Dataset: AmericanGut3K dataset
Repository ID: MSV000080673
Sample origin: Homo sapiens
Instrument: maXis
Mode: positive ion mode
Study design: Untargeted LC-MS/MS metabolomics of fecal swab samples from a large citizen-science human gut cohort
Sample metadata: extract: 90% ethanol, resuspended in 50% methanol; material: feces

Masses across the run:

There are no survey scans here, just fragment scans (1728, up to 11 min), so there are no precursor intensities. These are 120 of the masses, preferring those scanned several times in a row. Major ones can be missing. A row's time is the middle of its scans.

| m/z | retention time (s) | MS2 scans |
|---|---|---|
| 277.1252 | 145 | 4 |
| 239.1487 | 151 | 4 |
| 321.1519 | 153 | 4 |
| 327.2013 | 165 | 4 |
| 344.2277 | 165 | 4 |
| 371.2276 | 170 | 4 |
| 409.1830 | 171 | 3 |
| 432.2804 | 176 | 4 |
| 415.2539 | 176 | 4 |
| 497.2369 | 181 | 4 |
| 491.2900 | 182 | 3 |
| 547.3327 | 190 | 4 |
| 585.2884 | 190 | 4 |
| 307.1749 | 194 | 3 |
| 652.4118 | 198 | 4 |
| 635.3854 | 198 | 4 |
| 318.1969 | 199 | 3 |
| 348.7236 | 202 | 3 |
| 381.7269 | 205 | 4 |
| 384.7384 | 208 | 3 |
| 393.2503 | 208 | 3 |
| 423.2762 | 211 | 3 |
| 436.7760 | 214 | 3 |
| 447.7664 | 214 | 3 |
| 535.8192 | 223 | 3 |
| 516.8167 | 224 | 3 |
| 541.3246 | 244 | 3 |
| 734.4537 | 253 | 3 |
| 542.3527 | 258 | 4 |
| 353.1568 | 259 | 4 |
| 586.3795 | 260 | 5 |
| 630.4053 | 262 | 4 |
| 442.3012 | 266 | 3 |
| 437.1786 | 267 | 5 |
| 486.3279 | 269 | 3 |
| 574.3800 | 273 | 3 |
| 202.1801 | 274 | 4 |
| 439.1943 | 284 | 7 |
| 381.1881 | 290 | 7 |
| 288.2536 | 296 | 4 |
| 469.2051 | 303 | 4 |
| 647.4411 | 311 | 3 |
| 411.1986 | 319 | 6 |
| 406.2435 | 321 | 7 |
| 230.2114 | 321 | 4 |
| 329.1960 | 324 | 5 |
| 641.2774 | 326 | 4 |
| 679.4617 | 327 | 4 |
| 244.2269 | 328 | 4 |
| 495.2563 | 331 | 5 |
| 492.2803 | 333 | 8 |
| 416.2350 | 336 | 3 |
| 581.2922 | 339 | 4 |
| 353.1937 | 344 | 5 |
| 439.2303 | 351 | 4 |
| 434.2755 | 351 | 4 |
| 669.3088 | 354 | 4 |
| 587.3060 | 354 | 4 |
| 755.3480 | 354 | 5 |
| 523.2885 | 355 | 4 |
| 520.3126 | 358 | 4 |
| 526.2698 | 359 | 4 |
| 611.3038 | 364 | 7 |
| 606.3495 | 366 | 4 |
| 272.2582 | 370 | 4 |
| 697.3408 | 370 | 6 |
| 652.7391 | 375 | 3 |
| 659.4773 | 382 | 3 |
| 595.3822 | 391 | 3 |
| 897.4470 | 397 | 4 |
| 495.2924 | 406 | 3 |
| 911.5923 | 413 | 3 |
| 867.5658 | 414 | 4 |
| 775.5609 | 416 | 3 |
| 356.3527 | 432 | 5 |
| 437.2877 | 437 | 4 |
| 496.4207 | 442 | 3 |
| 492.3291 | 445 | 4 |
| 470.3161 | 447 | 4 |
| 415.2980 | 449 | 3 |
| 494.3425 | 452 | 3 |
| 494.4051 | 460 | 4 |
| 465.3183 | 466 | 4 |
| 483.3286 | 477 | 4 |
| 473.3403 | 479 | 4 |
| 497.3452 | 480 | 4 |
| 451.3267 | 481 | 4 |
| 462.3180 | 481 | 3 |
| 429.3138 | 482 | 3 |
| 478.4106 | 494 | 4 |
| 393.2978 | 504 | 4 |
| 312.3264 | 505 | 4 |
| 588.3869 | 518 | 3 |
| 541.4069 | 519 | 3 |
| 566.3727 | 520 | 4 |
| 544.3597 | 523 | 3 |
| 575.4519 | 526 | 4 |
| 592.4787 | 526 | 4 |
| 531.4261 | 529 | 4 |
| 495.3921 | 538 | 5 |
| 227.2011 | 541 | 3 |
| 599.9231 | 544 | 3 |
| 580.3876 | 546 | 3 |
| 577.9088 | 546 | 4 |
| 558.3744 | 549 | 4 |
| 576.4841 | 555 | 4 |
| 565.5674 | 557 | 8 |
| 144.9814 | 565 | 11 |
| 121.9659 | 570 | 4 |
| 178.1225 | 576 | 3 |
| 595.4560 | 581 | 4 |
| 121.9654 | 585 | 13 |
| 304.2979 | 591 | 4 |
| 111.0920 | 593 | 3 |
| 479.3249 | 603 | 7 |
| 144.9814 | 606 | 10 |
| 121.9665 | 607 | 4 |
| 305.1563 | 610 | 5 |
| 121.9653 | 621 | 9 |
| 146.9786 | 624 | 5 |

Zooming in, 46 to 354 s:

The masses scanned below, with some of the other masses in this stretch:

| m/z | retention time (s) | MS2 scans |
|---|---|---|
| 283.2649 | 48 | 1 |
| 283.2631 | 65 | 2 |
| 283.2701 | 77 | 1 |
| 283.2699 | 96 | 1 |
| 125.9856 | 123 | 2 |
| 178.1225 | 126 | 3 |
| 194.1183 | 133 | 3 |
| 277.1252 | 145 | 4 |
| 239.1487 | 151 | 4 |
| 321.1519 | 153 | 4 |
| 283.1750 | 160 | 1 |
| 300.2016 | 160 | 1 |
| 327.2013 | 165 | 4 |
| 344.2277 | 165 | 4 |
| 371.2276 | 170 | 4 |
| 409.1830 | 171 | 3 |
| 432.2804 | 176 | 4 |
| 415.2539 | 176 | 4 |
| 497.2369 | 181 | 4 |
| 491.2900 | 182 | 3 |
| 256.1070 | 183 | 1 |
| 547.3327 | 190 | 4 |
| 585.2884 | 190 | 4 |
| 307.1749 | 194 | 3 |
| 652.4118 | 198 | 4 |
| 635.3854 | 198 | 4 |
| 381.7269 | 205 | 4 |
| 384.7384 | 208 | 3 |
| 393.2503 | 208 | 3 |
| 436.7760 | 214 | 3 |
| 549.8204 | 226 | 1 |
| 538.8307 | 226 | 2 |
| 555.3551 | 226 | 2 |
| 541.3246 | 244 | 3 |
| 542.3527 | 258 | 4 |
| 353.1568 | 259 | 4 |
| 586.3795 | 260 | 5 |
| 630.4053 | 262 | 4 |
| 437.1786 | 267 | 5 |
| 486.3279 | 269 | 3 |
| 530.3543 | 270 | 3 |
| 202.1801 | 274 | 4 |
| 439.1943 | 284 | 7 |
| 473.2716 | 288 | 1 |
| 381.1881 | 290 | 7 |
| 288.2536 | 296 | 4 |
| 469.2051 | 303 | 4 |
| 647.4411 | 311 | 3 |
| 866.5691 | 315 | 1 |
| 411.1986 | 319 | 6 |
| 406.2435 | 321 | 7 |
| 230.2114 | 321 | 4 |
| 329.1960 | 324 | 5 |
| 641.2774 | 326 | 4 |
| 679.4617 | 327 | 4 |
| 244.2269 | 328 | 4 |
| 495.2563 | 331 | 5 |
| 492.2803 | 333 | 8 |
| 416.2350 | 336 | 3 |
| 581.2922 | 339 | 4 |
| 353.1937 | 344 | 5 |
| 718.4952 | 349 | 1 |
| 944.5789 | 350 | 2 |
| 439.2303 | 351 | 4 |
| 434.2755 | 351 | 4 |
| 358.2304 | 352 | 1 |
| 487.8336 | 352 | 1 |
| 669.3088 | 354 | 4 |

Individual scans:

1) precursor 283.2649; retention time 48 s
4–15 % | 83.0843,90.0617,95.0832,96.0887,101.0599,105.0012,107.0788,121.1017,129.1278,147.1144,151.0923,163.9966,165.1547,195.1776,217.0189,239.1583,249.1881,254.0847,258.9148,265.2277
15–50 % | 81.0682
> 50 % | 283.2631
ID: Ion formula probably C18H35O2+. The call may need more than this one scan.

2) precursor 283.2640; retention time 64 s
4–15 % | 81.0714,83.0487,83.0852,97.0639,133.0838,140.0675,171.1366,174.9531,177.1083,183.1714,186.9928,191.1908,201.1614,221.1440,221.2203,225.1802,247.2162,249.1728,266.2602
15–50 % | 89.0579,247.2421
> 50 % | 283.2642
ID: Ion formula probably C18H35O2+.

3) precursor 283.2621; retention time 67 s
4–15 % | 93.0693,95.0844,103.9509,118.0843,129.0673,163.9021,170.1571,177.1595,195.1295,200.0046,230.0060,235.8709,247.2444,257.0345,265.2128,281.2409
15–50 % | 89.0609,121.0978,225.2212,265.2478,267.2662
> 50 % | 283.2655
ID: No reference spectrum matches. No confident formula.

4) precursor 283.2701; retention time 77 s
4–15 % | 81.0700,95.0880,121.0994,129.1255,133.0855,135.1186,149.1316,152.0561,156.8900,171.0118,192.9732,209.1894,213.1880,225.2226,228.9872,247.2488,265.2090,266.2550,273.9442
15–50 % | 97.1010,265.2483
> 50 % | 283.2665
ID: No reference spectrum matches. No confident formula. Precursor loses 2 H2O to 247.2488. Low-mass fragments fit 81.0700 C6H9+.

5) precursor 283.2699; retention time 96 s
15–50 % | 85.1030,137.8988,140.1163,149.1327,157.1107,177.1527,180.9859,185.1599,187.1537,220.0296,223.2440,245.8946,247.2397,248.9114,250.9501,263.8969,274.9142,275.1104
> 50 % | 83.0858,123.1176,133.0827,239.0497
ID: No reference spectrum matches. No confident formula. Low-mass fragments fit 83.0858 C6H11+.

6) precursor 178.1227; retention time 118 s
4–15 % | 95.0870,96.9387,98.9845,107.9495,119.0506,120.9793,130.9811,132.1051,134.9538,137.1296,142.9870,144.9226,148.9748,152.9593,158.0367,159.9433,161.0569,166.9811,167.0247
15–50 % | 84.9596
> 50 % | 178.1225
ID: Ion formula probably C11H16NO+. A better scan would help confirm this.

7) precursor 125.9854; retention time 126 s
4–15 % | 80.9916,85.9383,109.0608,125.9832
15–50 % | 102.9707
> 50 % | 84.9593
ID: Probably not a sample metabolite as such: calcium adduct ion, CaC3H4NO2+. A better scan would help confirm this. Estimated probability 0.70.

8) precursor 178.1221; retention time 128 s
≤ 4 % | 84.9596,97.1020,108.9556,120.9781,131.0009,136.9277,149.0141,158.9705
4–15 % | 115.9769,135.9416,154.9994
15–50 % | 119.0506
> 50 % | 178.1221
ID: Ion formula probably C11H16NO+.

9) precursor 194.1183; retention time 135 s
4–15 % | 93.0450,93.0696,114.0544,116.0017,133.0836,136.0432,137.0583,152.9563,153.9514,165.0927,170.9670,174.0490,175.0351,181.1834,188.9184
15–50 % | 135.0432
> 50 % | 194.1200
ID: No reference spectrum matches. No confident formula. Low-mass fragments fit 114.0544 C5H8NO2+, 93.0696 C7H9+.

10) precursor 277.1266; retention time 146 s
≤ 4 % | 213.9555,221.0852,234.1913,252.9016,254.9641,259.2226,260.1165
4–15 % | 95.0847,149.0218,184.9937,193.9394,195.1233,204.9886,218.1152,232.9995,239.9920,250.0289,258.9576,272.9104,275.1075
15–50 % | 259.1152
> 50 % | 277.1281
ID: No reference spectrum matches. Candidate ion formulas, none certain: C11H18N4NaO3+ 0.11. Precursor loses H2O to 259.1152. Low-mass fragments fit 95.0847 C7H11+.

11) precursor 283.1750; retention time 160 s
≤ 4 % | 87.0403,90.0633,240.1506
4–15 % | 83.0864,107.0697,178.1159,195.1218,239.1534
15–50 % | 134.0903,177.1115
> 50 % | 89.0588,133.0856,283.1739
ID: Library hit: Hexaethylene glycol; C12H26O7; [M+H]+; C(COCCOCCOCCOCCO)OCCO.
Assigned peaks: 283.1739 C12H27O7+ (precursor); 195.1218 C8H19O5+ (*OCCOCCOCCOCCO); 89.0588 C4H9O2+ (*CCOCCO)

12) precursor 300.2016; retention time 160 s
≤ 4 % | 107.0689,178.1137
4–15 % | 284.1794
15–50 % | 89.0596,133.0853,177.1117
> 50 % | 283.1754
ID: Comes out with scan 11, and the two masses fit one molecule, C12H26O7, as [M+H]+ there and [M+NH4]+ here. Likely Hexaethylene glycol, OCCOCCOCCOCCOCCOCCO or a close isomer (C12H26O7, [M+NH4]+). Estimated probability 0.81. Likely class: Organooxygen compounds.
Structure candidates for C12H26O7 [M+NH4]+, most likely first: Hexaethylene glycol, OCCOCCOCCOCCOCCOCCO: 0.47; none of these: 0.53
Assigned peaks: 283.1754 C12H27O7+; 89.0596 C4H9O2+

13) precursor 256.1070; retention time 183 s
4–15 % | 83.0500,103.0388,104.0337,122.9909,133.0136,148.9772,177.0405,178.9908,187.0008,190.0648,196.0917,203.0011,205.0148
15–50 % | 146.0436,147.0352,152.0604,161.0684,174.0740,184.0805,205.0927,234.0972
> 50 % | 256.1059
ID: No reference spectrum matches. No confident formula. Low-mass fragments fit 104.0337 C3H6NO3+, 103.0388 C4H7O3+.

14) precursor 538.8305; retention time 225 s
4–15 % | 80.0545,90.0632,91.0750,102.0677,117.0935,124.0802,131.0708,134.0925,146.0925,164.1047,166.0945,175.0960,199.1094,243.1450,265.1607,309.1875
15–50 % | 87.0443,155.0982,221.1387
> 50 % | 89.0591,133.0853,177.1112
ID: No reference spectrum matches. No confident formula. Low-mass fragments fit 131.0708 C6H11O3+, 91.0750 C4H11O2+, 89.0591 C4H9O2+, 87.0443 C4H7O2+. Often a marker: 89.0591 (polyethylene glycol unit); isomers are possible.

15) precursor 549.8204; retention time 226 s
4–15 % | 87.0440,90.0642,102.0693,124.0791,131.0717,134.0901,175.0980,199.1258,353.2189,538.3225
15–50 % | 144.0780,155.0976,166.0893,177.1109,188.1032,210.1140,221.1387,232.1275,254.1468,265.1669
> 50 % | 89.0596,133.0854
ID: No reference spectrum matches. No confident formula. Low-mass fragments fit 89.0596 C4H9O2+, 87.0440 C4H7O2+. Often a marker: 89.0596 (polyethylene glycol unit); isomers are possible.

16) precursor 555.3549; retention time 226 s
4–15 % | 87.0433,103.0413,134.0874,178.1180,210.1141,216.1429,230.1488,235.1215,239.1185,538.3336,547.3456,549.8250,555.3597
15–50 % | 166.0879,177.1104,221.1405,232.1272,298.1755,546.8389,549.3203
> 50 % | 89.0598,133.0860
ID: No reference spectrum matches. No confident formula. Low-mass fragments fit 89.0598 C4H9O2+, 87.0433 C4H7O2+. Often a marker: 89.0598 (polyethylene glycol unit); isomers are possible.

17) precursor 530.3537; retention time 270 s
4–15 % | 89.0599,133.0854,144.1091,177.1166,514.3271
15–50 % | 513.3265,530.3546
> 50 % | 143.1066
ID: Likely CCCCCC(=O)OCCOCCOCCOCCOCCOCCOCCOCCOCCO (C24H48O11, [M+NH4]+). Estimated probability 0.72. Likely class: Fatty Acyls.
Structure candidates for C24H48O11 [M+NH4]+, most likely first: CCCCCC(=O)OCCOCCOCCOCCOCCOCCOCCOCCOCCO: 0.72; none of these: 0.28
Assigned peaks: 530.3546 C24H52NO11+ (precursor); 513.3265 C24H49O11+; 143.1066 C8H15O2+ (*CCOC(=O)CCCCC); 89.0599 C4H9O2+ (*CCOCCO)

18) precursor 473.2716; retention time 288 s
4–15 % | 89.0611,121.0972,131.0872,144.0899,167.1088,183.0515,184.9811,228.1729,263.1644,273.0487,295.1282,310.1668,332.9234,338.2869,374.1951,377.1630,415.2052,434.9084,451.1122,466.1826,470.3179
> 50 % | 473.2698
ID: Ion formula probably C20H37N6O7+. The call may need more than this one scan.

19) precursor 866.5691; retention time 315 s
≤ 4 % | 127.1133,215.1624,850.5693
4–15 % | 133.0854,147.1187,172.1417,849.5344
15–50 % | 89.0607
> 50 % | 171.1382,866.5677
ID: Tentatively CCCCCCCC(=O)OCCOCCOCCOCCOCCOCCOCCOCCOCCOCCOCCOCCOCCOCCOCCOCCO (C40H80O18, [M+NH4]+). Estimated probability 0.70. Likely class: Fatty Acyls.
Structure candidates for C40H80O18 [M+NH4]+, most likely first: CCCCCCCC(=O)OCCOCCOCCOCCOCCOCCOCCOCCOCCOCCOCCOCCOCCOCCOCCOCCO: 0.70; none of these: 0.30
Assigned peaks: 866.5677 C40H84NO18+ (precursor); 849.5344 C40H81O18+; 171.1382 C10H19O2+

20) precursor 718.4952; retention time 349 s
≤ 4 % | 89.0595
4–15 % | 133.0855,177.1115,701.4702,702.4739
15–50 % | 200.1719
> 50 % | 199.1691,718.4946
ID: Tentatively CCCCCCCCCC(=O)OCCOCCOCCOCCOCCOCCOCCOCCOCCOCCOCCOCCO (C34H68O14, [M+NH4]+). Estimated probability 0.62.
Structure candidates for C34H68O14 [M+NH4]+, most likely first: CCCCCCCCCC(=O)OCCOCCOCCOCCOCCOCCOCCOCCOCCOCCOCCOCCO: 0.62; none of these: 0.38
Assigned peaks: 718.4946 C34H72NO14+ (precursor); 701.4702 C34H69O14+; 199.1691 C12H23O2+

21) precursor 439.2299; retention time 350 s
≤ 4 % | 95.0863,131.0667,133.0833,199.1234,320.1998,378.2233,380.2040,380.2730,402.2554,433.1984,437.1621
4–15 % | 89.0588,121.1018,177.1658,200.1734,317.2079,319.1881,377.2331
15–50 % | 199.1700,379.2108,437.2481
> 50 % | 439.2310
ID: Ion formula probably C21H36NaO8+. A better scan would help confirm this. Estimated probability 0.86.
Assigned peaks: 439.2310 C21H36NaO8+ (precursor); 379.2108 C21H31O6+; 317.2079 C18H30NaO3+; 199.1700 C12H23O2+; 121.1018 C9H13+; 95.0863 C7H11+; 89.0588 C4H9O2+

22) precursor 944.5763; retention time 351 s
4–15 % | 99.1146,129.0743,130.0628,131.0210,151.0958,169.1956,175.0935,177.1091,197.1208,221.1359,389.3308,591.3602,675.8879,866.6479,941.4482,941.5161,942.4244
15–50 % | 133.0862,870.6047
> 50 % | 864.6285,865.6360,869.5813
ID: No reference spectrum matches. No confident formula. Low-mass fragments fit 169.1956 C12H25+.

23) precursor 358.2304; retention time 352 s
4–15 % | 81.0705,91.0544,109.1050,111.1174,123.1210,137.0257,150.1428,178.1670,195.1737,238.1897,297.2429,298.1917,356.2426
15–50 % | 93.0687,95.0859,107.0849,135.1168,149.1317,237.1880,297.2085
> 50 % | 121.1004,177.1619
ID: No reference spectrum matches. No confident formula. Low-mass fragments fit 149.1317 C11H17+, 135.1168 C10H15+, 121.1004 C9H13+, 111.1174 C8H15+, 107.0849 C8H11+, 95.0859 C7H11+, 91.0544 C7H7+, 81.0705 C6H9+.

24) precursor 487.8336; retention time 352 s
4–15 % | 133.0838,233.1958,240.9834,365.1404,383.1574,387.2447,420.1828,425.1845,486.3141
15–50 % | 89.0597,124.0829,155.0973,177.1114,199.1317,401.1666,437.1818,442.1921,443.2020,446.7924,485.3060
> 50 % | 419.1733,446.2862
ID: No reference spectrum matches. No confident formula. Low-mass fragments fit 89.0597 C4H9O2+. Often a marker: 89.0597 (polyethylene glycol unit); isomers are possible.

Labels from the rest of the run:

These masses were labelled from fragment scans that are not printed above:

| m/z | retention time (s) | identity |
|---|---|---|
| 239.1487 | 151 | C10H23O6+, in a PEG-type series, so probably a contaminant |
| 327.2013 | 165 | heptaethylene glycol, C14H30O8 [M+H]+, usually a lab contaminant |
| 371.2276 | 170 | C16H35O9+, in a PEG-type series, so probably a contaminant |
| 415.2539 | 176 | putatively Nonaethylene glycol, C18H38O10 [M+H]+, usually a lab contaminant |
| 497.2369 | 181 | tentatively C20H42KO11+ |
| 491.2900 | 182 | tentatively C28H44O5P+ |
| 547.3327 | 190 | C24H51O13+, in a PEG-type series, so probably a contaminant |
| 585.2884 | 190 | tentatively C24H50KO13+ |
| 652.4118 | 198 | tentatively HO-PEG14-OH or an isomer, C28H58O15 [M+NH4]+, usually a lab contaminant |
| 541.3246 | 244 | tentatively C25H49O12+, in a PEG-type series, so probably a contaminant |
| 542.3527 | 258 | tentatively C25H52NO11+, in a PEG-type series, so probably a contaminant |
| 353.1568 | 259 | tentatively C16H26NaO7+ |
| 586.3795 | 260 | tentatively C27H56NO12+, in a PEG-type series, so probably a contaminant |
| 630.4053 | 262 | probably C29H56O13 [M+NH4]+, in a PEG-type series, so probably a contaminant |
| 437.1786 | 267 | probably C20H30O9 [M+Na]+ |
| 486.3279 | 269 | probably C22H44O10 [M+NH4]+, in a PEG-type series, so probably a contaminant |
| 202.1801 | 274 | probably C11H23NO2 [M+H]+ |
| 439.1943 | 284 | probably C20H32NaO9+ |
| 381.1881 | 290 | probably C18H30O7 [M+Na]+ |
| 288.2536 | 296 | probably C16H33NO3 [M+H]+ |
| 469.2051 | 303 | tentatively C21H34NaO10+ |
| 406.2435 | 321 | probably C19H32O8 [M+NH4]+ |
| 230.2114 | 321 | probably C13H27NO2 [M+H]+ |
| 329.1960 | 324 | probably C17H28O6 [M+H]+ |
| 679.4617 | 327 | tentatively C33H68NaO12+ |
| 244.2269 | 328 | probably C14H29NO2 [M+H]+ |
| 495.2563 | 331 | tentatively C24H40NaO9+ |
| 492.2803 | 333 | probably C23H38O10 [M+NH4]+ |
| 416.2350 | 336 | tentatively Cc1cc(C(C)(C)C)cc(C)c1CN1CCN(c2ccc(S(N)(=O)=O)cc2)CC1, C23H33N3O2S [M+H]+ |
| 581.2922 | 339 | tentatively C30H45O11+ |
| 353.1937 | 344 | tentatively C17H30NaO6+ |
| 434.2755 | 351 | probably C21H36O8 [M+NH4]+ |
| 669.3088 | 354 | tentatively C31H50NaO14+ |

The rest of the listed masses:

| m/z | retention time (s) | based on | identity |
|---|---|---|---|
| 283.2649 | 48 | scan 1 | tentatively C18H35O2+ |
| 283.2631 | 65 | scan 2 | tentatively C18H35O2+ |
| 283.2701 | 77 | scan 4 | no label |
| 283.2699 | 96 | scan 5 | no label |
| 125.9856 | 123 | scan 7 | probably a calcium adduct ion |
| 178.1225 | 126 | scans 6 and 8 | tentatively C11H16NO+ |
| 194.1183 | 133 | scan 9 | no label |
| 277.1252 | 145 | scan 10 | no label |
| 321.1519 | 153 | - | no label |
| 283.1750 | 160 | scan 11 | putatively Hexaethylene glycol, C12H26O7 [M+H]+, usually a lab contaminant |
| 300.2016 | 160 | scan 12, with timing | probably [M+NH4]+ of the molecule that gives 283.1750 (putatively Hexaethylene glycol), usually a lab contaminant |
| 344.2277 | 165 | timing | probably [M+NH4]+ of the molecule that gives 327.2013 (heptaethylene glycol), usually a lab contaminant |
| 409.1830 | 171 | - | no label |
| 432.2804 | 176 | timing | probably [M+NH4]+ of the molecule that gives 415.2539 (putatively Nonaethylene glycol), usually a lab contaminant |
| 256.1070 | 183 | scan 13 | no label |
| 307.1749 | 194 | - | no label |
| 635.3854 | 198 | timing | probably [M+H]+ of the molecule that gives 652.4118 (tentatively HO-PEG14-OH or an isomer), usually a lab contaminant |
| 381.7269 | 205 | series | probably an ethoxylated polymer, in a series with steps of C2H4O |
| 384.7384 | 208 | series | probably an ethoxylated polymer, in a series with steps of C2H4O |
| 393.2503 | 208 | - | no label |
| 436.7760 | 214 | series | probably an ethoxylated polymer, in a series with steps of C2H4O |
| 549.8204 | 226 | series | probably an ethoxylated polymer, in a series with steps of C2H4O |
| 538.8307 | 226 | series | probably an ethoxylated polymer, in a series with steps of C2H4O |
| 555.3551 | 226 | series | probably an ethoxylated polymer, in a series with steps of C2H4O |
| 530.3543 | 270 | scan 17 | likely CCCCCC(=O)OCCOCCOCCOCCOCCOCCOCCOCCOCCO, C24H48O11 [M+NH4]+, usually a lab contaminant |
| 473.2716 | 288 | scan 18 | tentatively C20H37N6O7+ |
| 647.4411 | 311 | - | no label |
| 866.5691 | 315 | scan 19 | tentatively CCCCCCCC(=O)OCCOCCOCCOCCOCCOCCOCCOCCOCCOCCOCCOCCOCCOCCOCCOCCO, C40H80O18 [M+NH4]+, usually a lab contaminant |
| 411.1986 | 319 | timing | probably [M+Na]+ of the molecule that gives 406.2435 (C19H32O8) |
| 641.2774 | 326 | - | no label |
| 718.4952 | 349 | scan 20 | tentatively CCCCCCCCCC(=O)OCCOCCOCCOCCOCCOCCOCCOCCOCCOCCOCCOCCO, C34H68O14 [M+NH4]+, usually a lab contaminant |
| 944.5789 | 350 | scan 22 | no label |
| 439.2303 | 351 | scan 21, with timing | probably [M+Na]+ of the molecule that gives 434.2755 (C21H36O8) |
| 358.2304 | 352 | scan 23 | no label |
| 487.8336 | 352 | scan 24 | no label |

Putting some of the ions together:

- At 160 s, 2 masses probably come from one molecule, putatively Hexaethylene glycol (C12H26O7), usually a lab contaminant: 283.1750 [M+H]+ and 300.2016 [M+NH4]+.
- At 165 s, 2 masses probably come from one molecule, heptaethylene glycol (C14H30O8), usually a lab contaminant: 327.2013 [M+H]+ and 344.2277 [M+NH4]+.
- At 176 s, 2 masses probably come from one molecule, putatively Nonaethylene glycol (C18H38O10), usually a lab contaminant: 415.2539 [M+H]+ and 432.2804 [M+NH4]+.
- At 198 s, 2 masses probably come from one molecule, tentatively HO-PEG14-OH or an isomer (C28H58O15), usually a lab contaminant: 652.4118 [M+NH4]+ and 635.3854 [M+H]+.
- At 321 s, 2 masses probably come from one molecule, C19H32O8: 406.2435 [M+NH4]+ and 411.1986 [M+Na]+.
- At 351 s, 2 masses probably come from one molecule, C21H36O8: 434.2755 [M+NH4]+ and 439.2303 [M+Na]+.